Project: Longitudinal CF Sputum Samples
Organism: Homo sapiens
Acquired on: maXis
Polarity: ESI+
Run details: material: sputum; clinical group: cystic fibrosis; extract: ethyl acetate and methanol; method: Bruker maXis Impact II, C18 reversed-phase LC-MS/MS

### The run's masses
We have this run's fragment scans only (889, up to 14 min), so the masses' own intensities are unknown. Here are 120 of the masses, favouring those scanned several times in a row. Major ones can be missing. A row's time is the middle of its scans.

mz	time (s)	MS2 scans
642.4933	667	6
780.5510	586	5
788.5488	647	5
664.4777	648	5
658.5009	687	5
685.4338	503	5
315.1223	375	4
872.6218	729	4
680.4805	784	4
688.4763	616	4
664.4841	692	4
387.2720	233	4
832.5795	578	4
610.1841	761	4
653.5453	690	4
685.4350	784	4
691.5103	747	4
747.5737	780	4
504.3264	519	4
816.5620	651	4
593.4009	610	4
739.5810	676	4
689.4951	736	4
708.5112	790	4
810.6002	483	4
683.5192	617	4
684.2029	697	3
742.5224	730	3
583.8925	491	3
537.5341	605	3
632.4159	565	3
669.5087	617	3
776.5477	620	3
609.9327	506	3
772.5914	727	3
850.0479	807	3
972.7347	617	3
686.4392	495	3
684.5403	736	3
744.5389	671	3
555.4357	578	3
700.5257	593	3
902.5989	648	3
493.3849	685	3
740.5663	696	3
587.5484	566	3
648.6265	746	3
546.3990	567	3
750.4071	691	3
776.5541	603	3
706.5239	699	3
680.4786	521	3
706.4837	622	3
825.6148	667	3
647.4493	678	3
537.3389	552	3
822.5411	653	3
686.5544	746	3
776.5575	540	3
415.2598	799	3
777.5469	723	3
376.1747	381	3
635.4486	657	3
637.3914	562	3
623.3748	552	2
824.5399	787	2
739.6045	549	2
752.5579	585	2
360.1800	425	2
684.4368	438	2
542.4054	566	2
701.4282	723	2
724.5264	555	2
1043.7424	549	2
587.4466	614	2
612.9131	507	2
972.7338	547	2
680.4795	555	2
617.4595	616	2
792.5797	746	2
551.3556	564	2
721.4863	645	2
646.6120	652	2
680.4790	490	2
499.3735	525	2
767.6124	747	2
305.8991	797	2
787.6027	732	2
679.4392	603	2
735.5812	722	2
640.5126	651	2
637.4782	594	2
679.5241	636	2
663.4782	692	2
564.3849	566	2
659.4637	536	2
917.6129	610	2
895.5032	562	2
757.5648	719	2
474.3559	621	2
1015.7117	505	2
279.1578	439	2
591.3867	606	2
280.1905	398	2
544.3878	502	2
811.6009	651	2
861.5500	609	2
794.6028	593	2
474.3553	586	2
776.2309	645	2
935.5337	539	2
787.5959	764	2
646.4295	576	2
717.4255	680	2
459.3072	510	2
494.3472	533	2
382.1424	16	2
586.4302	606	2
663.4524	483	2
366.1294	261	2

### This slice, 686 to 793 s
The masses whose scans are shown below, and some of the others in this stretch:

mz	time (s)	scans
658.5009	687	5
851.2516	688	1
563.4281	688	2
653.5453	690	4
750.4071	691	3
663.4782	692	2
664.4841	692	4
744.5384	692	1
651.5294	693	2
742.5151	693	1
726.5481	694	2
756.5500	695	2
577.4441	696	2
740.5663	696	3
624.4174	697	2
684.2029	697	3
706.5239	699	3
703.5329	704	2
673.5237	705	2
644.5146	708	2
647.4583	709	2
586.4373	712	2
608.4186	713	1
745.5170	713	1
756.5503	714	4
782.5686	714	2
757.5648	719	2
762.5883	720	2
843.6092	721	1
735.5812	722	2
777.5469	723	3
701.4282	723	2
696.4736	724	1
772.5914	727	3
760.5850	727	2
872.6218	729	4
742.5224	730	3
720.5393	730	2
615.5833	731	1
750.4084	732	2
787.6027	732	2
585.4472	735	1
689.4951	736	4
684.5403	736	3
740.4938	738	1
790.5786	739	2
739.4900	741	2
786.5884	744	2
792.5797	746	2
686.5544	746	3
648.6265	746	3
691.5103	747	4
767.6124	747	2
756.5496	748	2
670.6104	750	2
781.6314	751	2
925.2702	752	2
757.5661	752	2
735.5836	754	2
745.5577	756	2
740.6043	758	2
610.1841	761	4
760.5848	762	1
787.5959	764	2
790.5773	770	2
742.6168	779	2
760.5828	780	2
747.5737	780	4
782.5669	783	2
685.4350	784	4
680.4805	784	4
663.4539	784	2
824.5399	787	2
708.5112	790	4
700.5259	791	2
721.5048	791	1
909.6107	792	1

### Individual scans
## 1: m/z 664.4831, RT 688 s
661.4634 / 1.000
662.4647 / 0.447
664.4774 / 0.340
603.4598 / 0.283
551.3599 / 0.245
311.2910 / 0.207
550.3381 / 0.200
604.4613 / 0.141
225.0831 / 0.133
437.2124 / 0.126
Ranked ion formulas (unconfirmed): C42H67NO3P+, score 0.20. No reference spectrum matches.

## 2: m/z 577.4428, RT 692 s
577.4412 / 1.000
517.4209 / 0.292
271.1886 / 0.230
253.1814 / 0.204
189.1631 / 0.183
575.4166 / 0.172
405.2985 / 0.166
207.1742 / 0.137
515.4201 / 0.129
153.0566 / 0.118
Tentative composition C35H61O6+. This scan alone may not settle the call.

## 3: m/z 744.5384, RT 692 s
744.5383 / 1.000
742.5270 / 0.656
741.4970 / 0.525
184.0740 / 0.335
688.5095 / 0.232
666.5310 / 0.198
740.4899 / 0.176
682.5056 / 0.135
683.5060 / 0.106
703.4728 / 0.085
Formula: undetermined. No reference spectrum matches.

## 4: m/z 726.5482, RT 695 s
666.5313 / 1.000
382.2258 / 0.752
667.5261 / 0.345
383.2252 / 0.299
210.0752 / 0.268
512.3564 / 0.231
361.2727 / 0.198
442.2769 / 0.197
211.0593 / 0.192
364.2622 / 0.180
Tentative composition C41H77NO7P+. This scan alone may not settle the call.

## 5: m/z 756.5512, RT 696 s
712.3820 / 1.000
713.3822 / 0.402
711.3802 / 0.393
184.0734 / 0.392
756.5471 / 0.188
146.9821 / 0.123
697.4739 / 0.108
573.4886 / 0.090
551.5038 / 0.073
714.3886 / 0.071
Tentative composition C42H79NO8P+. Much of the strong signal is not assigned to this ion.

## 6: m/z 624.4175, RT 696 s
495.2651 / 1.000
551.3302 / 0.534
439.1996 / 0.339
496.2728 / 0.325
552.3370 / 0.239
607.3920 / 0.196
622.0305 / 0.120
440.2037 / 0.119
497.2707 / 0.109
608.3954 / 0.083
Tentative composition C38H59NO4P+.
Fragment ions: 439.1996 = C26H32O4P+ loss of C12H27N | 495.2651 = C30H40O4P+ loss of C8H19N | 551.3302 = C34H48O4P+ loss of C4H11N | 607.3920 = C38H56O4P+ loss of NH3
Structure candidates for C38H55O4P [M+NH4]+, most likely first: 17% CC(C)(C)c1ccc(OP(=O)(Oc2ccc(C(C)(C)C)cc2C(C)(C)C)Oc2ccc(C(C)(C)C)cc2C(C)(C)C)cc1 (in silico) | 83% not listed

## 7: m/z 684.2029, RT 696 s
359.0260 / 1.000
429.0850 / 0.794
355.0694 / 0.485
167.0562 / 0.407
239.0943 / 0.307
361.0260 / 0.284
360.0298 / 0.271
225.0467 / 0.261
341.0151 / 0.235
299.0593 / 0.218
Reads as siloxane background ion. This scan alone may not settle the call.

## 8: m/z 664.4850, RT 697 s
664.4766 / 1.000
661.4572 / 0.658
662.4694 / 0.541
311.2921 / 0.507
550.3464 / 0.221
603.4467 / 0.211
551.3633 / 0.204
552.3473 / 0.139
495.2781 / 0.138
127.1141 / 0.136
Formula: undetermined. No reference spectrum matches.

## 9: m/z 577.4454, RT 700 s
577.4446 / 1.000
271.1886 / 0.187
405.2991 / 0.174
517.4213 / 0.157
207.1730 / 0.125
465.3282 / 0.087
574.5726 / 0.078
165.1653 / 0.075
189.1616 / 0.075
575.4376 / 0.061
Tentative composition C35H61O6+.

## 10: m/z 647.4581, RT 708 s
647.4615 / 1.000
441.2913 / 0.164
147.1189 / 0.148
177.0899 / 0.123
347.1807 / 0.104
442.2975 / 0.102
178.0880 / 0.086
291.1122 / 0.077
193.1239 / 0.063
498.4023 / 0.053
Ion formula C42H64O3P+; adduct and structure open. This scan alone may not settle the call.

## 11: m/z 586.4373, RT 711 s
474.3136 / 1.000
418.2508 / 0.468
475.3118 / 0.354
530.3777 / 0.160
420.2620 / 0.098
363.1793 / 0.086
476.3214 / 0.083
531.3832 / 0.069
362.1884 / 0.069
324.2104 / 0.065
Likely formula C36H60NO3P ([M+H]+, ion C36H61NO3P+). Likely class: Benzene and substituted derivatives.
Fragment ions: 362.1884 = C20H29NO3P+ | 418.2508 = C24H37NO3P+ loss of C12H24 | 420.2620 = C24H39NO3P+ loss of C12H22 | 474.3136 = C28H45NO3P+ loss of C8H16 | 530.3777 = C32H53NO3P+ loss of C4H8
Structure candidates for C36H60NO3P [M+H]+, most likely first: 11% CCCCN(CCCC)P(=O)(Oc1ccc(C(C)(C)C)cc1C(C)(C)C)Oc1ccc(C(C)(C)C)cc1C(C)(C)C (in silico) | 3% CC(C)(C)c1cc(C(C)(C)C)c(OP(N)(=O)Oc2c(C(C)(C)C)cc(C(C)(C)C)cc2C(C)(C)C)c(C(C)(C)C)c1 (in silico) | 86% not listed

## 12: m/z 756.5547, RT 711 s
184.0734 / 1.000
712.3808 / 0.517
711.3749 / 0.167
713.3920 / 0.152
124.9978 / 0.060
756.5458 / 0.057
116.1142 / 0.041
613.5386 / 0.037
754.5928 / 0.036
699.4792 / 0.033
Likely the lipid PC 34:3 (C42H78NO8P, [M+H]+).
Fragment ions: 184.0734 = C5H15NO4P+ | 756.5458 = C42H79NO8P+ precursor

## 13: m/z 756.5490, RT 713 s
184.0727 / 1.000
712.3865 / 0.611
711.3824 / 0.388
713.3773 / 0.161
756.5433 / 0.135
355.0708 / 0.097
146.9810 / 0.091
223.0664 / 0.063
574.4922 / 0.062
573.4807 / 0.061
Likely the lipid PC 34:3 (C42H78NO8P, [M+H]+). Much of the strong signal is not assigned to this ion.

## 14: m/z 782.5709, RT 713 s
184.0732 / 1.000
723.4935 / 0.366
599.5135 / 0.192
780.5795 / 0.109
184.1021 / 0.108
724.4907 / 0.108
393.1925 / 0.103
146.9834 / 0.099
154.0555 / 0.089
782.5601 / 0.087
Tentative composition C44H81NO8P+. Likely class: Glycerophospholipids.
Fragment ions: 146.9834 = C4H4O4P+ | 184.0732 = C5H15NO4P+ | 723.4935 = C41H72O8P+ loss of C3H9N | 724.4907 = C40H71NO8P+ loss of C4H10 | 782.5601 = C44H81NO8P+ precursor

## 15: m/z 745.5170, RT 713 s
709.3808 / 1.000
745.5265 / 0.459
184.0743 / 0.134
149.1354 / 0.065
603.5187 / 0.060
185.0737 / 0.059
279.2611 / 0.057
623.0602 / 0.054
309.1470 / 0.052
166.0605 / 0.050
Tentative composition C42H75NaO7P+. Another ion of the same compound would help confirm this. Much of the strong signal is not assigned to this ion.

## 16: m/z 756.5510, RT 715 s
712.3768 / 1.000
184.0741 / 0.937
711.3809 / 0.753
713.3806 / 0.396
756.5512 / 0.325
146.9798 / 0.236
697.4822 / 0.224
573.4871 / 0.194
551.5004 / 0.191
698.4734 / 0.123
Tentative composition C42H79NO8P+.

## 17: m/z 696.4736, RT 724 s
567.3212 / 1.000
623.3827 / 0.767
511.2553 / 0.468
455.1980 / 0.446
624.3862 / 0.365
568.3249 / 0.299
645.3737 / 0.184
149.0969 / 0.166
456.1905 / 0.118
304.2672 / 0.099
Formula: undetermined. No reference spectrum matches.

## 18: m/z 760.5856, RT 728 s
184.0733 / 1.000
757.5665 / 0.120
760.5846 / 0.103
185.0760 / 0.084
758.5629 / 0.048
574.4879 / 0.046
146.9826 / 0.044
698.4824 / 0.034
Likely formula C42H82NO8P ([M+H]+, ion C42H83NO8P+). Likely class: Glycerophospholipids.
Fragment ions: 146.9826 = C4H4O4P+ | 184.0733 = C5H15NO4P+ | 760.5846 = C42H83NO8P+ precursor

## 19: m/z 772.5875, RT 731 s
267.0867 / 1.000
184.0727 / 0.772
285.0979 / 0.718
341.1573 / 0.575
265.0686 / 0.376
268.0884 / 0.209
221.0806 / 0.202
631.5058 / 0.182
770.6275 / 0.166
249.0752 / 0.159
Tentative composition C43H83NO8P+.

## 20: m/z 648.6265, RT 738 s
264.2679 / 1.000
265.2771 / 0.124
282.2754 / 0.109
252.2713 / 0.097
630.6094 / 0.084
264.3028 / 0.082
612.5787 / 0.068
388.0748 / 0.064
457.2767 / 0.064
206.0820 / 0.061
ceramide; Cer 18:1;O2/24:1; C42H81NO3; [M+H]+.
Fragment ions: 264.2679 = C18H34N+

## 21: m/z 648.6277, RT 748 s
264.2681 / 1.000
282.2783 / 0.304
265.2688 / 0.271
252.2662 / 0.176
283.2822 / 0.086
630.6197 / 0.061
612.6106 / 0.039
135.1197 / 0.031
[M+H]+ of Cer 18:1;O2/24:1, C42H81NO3 (rule-based lipid annotation).
Fragment ions: 252.2662 = C17H34N+ | 264.2681 = C18H34N+ | 282.2783 = C18H36NO+ | 630.6197 = C42H80NO2+ loss of H2O

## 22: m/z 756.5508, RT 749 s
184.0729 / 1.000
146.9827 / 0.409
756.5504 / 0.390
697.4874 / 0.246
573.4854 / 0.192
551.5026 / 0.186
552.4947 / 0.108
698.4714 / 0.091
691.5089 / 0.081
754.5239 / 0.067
Tentative composition C42H79NO8P+.
Fragment ions: 146.9827 = C4H4O4P+ | 184.0729 = C5H15NO4P+ | 551.5026 = C35H67O4+ | 552.4947 = C34H66NO4+ | 573.4854 = C37H65O4+ loss of C5H14NO4P | 698.4714 = C38H69NO8P+ loss of C4H10 | 756.5504 = C42H79NO8P+ precursor

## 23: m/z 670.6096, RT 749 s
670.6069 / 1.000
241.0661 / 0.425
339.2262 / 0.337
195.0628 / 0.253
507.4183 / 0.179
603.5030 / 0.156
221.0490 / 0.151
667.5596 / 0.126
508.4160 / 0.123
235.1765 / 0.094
Appears at about the same time as scan 20, and together they fit one molecule, C42H81NO3, as [M+H]+ there and [M+Na]+ here. The ion is then C42H81NNaO3+.

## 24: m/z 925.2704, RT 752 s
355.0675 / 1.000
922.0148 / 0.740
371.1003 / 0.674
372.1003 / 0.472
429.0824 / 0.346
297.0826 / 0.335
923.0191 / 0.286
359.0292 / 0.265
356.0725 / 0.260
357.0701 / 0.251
Reads as siloxane background ion. This scan alone may not settle the call.

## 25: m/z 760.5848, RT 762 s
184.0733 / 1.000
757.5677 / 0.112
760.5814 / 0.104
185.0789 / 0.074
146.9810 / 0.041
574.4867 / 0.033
Likely formula C42H82NO8P ([M+H]+, ion C42H83NO8P+).
Fragment ions: 184.0733 = C5H15NO4P+ | 760.5814 = C42H83NO8P+ precursor

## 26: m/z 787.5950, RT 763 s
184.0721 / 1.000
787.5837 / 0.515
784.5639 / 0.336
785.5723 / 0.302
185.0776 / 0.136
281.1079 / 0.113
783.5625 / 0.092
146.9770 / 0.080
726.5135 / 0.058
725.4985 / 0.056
Tentative composition C43H84N2O8P+.
Fragment ions: 184.0721 = C5H15NO4P+

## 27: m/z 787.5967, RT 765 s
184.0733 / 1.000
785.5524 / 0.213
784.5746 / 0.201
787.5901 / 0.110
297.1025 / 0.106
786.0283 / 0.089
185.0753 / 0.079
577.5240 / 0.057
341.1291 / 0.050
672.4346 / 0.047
Likely formula C43H83N2O8P ([M+H]+, ion C43H84N2O8P+). Likely class: Glycerophospholipids.
Fragment ions: 184.0733 = C5H15NO4P+ | 787.5901 = C43H84N2O8P+ precursor

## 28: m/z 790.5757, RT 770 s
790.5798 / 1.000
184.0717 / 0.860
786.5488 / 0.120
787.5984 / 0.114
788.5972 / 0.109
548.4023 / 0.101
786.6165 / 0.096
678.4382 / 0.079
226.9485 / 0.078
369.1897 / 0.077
[M+H]+ of PC O-38:7, C46H80NO7P (rule-based lipid annotation).
Fragment ions: 184.0717 = C5H15NO4P+ | 548.4023 = C29H59NO6P+ | 790.5798 = C46H81NO7P+ precursor

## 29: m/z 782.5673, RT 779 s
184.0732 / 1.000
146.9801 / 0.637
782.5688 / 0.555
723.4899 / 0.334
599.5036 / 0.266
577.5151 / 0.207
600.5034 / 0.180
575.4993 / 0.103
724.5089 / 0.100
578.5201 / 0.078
Tentative composition C42H82NNaO8P+.
Fragment ions: 146.9801 = C2H5NaO4P+ | 600.5034 = C33H72NNaO4P+ loss of C9H10O4 | 723.4899 = C39H73NaO8P+ loss of C3H9N | 782.5688 = C42H82NNaO8P+ precursor

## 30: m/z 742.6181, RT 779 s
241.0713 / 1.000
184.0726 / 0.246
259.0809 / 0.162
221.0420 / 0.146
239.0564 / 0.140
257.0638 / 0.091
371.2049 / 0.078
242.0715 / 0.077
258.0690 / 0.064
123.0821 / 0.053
Tentative composition C43H84NO8+.
Fragment ions: 221.0420 = C11H9O5+ | 241.0713 = C11H13O6+ | 257.0638 = C11H13O7+ | 259.0809 = C11H15O7+ | 371.2049 = C19H31O7+

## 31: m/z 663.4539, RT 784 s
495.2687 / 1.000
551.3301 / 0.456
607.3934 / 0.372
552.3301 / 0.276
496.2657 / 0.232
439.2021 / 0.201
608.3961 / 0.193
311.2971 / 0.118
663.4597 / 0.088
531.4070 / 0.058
Formula C42H63O4P, ion [M+H]+. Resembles Tris(2,4-di-tert-butylphenyl)phosphate (CC(C)(C)c1ccc(OP(=O)(Oc2ccc(C(C)(C)C)cc2C(C)(C)C)Oc2ccc(C(C)(C)C)cc2C(C)(C)C)c(C(C)(C)C)c1) but not peak for peak; possibly an isomer. Class: Organic phosphoric acids and derivatives.
Fragment ions: 439.2021 = C26H32O4P+ | 495.2687 = C30H40O4P+ loss of C12H24 | 551.3301 = C34H48O4P+ loss of C8H16 | 607.3934 = C38H56O4P+ loss of C4H8 | 663.4597 = C42H64O4P+ precursor

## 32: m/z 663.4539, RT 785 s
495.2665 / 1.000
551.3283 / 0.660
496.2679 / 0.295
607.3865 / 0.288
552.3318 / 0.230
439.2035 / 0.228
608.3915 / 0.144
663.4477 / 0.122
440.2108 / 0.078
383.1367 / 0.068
Neutral formula C42H63O4P ([M+H]+); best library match Tris(2,4-di-tert-butylphenyl)phosphate, SMILES CC(C)(C)c1ccc(OP(=O)(Oc2ccc(C(C)(C)C)cc2C(C)(C)C)Oc2ccc(C(C)(C)C)cc2C(C)(C)C)c(C(C)(C)C)c1. (Organic acids and derivatives / Organic phosphoric acids and derivatives).
Fragment ions: 383.1367 = C22H24O4P+ | 439.2035 = C26H32O4P+ | 495.2665 = C30H40O4P+ loss of C12H24 | 551.3283 = C34H48O4P+ loss of C8H16 | 607.3865 = C38H56O4P+ loss of C4H8 | 663.4477 = C42H64O4P+ precursor

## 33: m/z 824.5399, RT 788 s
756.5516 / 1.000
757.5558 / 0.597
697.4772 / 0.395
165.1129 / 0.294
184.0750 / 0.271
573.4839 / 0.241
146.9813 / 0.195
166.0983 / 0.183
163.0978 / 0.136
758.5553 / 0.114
Tentative composition C43H80NNaO10P+. Another ion of the same compound would help confirm this.
Fragment ions: 146.9813 = C2H5NaO4P+ | 165.1129 = C7H17O4+ | 184.0750 = C12H10NO+

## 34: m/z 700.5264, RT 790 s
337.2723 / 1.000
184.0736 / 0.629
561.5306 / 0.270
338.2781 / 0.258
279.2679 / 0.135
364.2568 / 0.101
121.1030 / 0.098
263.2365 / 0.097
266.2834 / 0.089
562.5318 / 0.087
Ion formula C39H75NO7P+; adduct and structure open. Likely class: Glycerophospholipids.
Fragment ions: 263.2365 = C18H31O+ | 266.2834 = C18H36N+ | 279.2679 = C19H35O+ | 337.2723 = C21H37O3+ | 364.2568 = C18H39NO4P+

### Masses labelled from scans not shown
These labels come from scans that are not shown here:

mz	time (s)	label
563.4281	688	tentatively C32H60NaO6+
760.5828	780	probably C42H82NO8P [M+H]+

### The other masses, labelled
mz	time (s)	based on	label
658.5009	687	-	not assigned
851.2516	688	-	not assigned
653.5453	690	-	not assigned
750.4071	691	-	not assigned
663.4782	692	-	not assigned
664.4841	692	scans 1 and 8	not assigned
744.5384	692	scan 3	not assigned
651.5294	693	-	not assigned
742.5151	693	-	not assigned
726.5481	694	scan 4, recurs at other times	tentatively C41H77NO7P+ (perhaps background, or a peak's tail)
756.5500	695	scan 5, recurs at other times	tentatively C42H79NO8P+ (the spectrum may be mixed) (perhaps background, or a peak's tail)
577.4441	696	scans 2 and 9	tentatively C35H61O6+
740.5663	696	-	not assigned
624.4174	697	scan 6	tentatively C38H59NO4P+
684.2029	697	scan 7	probably a siloxane background ion
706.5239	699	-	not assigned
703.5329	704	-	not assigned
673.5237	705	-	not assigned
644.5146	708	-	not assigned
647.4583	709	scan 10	probably C42H64O3P+
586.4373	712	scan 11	probably C36H60NO3P [M+H]+
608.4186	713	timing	probably [M+Na]+ of the molecule that gives 586.4373 (C36H60NO3P)
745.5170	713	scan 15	tentatively C42H75NaO7P+ (the spectrum may be mixed)
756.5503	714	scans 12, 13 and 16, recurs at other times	likely PC 34:3, C42H78NO8P [M+H]+ (perhaps background, or a peak's tail)
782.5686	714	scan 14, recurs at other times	tentatively C44H81NO8P+ (perhaps background, or a peak's tail)
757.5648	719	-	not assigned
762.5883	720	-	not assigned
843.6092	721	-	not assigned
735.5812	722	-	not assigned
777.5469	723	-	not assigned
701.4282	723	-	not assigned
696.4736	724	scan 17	not assigned
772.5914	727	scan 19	tentatively C43H83NO8P+
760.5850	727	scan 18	probably C42H82NO8P [M+H]+
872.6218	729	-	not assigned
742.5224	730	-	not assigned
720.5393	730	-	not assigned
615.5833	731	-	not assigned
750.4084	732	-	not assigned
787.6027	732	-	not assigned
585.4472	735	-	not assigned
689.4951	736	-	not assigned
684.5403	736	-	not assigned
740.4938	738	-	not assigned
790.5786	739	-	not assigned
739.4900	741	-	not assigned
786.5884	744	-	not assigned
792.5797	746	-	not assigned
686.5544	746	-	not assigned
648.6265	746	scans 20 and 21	Cer 18:1;O2/24:1, C42H81NO3 [M+H]+
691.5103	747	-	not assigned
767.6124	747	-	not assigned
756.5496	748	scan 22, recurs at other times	tentatively C42H79NO8P+ (perhaps background, or a peak's tail)
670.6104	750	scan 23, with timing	probably [M+Na]+ of the molecule that gives 648.6265 (Cer 18:1;O2/24:1)
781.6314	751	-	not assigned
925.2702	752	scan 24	probably a siloxane background ion
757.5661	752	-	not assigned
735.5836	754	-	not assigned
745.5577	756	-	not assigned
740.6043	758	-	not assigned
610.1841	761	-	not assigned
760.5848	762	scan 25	probably C42H82NO8P [M+H]+
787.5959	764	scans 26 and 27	probably C43H83N2O8P [M+H]+
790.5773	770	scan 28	PC O-38:7, C46H80NO7P [M+H]+
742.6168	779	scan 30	tentatively C43H84NO8+
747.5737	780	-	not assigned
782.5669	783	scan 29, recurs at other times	tentatively C42H82NNaO8P+ (perhaps background, or a peak's tail)
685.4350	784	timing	probably [M+Na]+ of the molecule that gives 663.4539 (putatively Tris(2,4-di-tert-butylphenyl)phosphate), usually a lab contaminant
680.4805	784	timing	probably [M+NH4]+ of the molecule that gives 663.4539 (putatively Tris(2,4-di-tert-butylphenyl)phosphate), usually a lab contaminant
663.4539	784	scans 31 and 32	putatively Tris(2,4-di-tert-butylphenyl)phosphate, C42H63O4P [M+H]+, usually a lab contaminant
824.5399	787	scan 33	tentatively C43H80NNaO10P+
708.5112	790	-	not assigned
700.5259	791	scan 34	C39H75NO7P+
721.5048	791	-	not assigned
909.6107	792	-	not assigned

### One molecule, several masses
- At 712 s, 2 masses probably come from one molecule, C36H60NO3P: 586.4373 [M+H]+ and 608.4186 [M+Na]+.
- At 746 s, 2 masses probably come from one molecule, Cer 18:1;O2/24:1 (C42H81NO3): 648.6265 [M+H]+ and 670.6104 [M+Na]+.
- At 784 s, 3 masses probably come from one molecule, putatively Tris(2,4-di-tert-butylphenyl)phosphate (C42H63O4P), usually a lab contaminant: 663.4539 [M+H]+, 685.4350 [M+Na]+ and 680.4805 [M+NH4]+.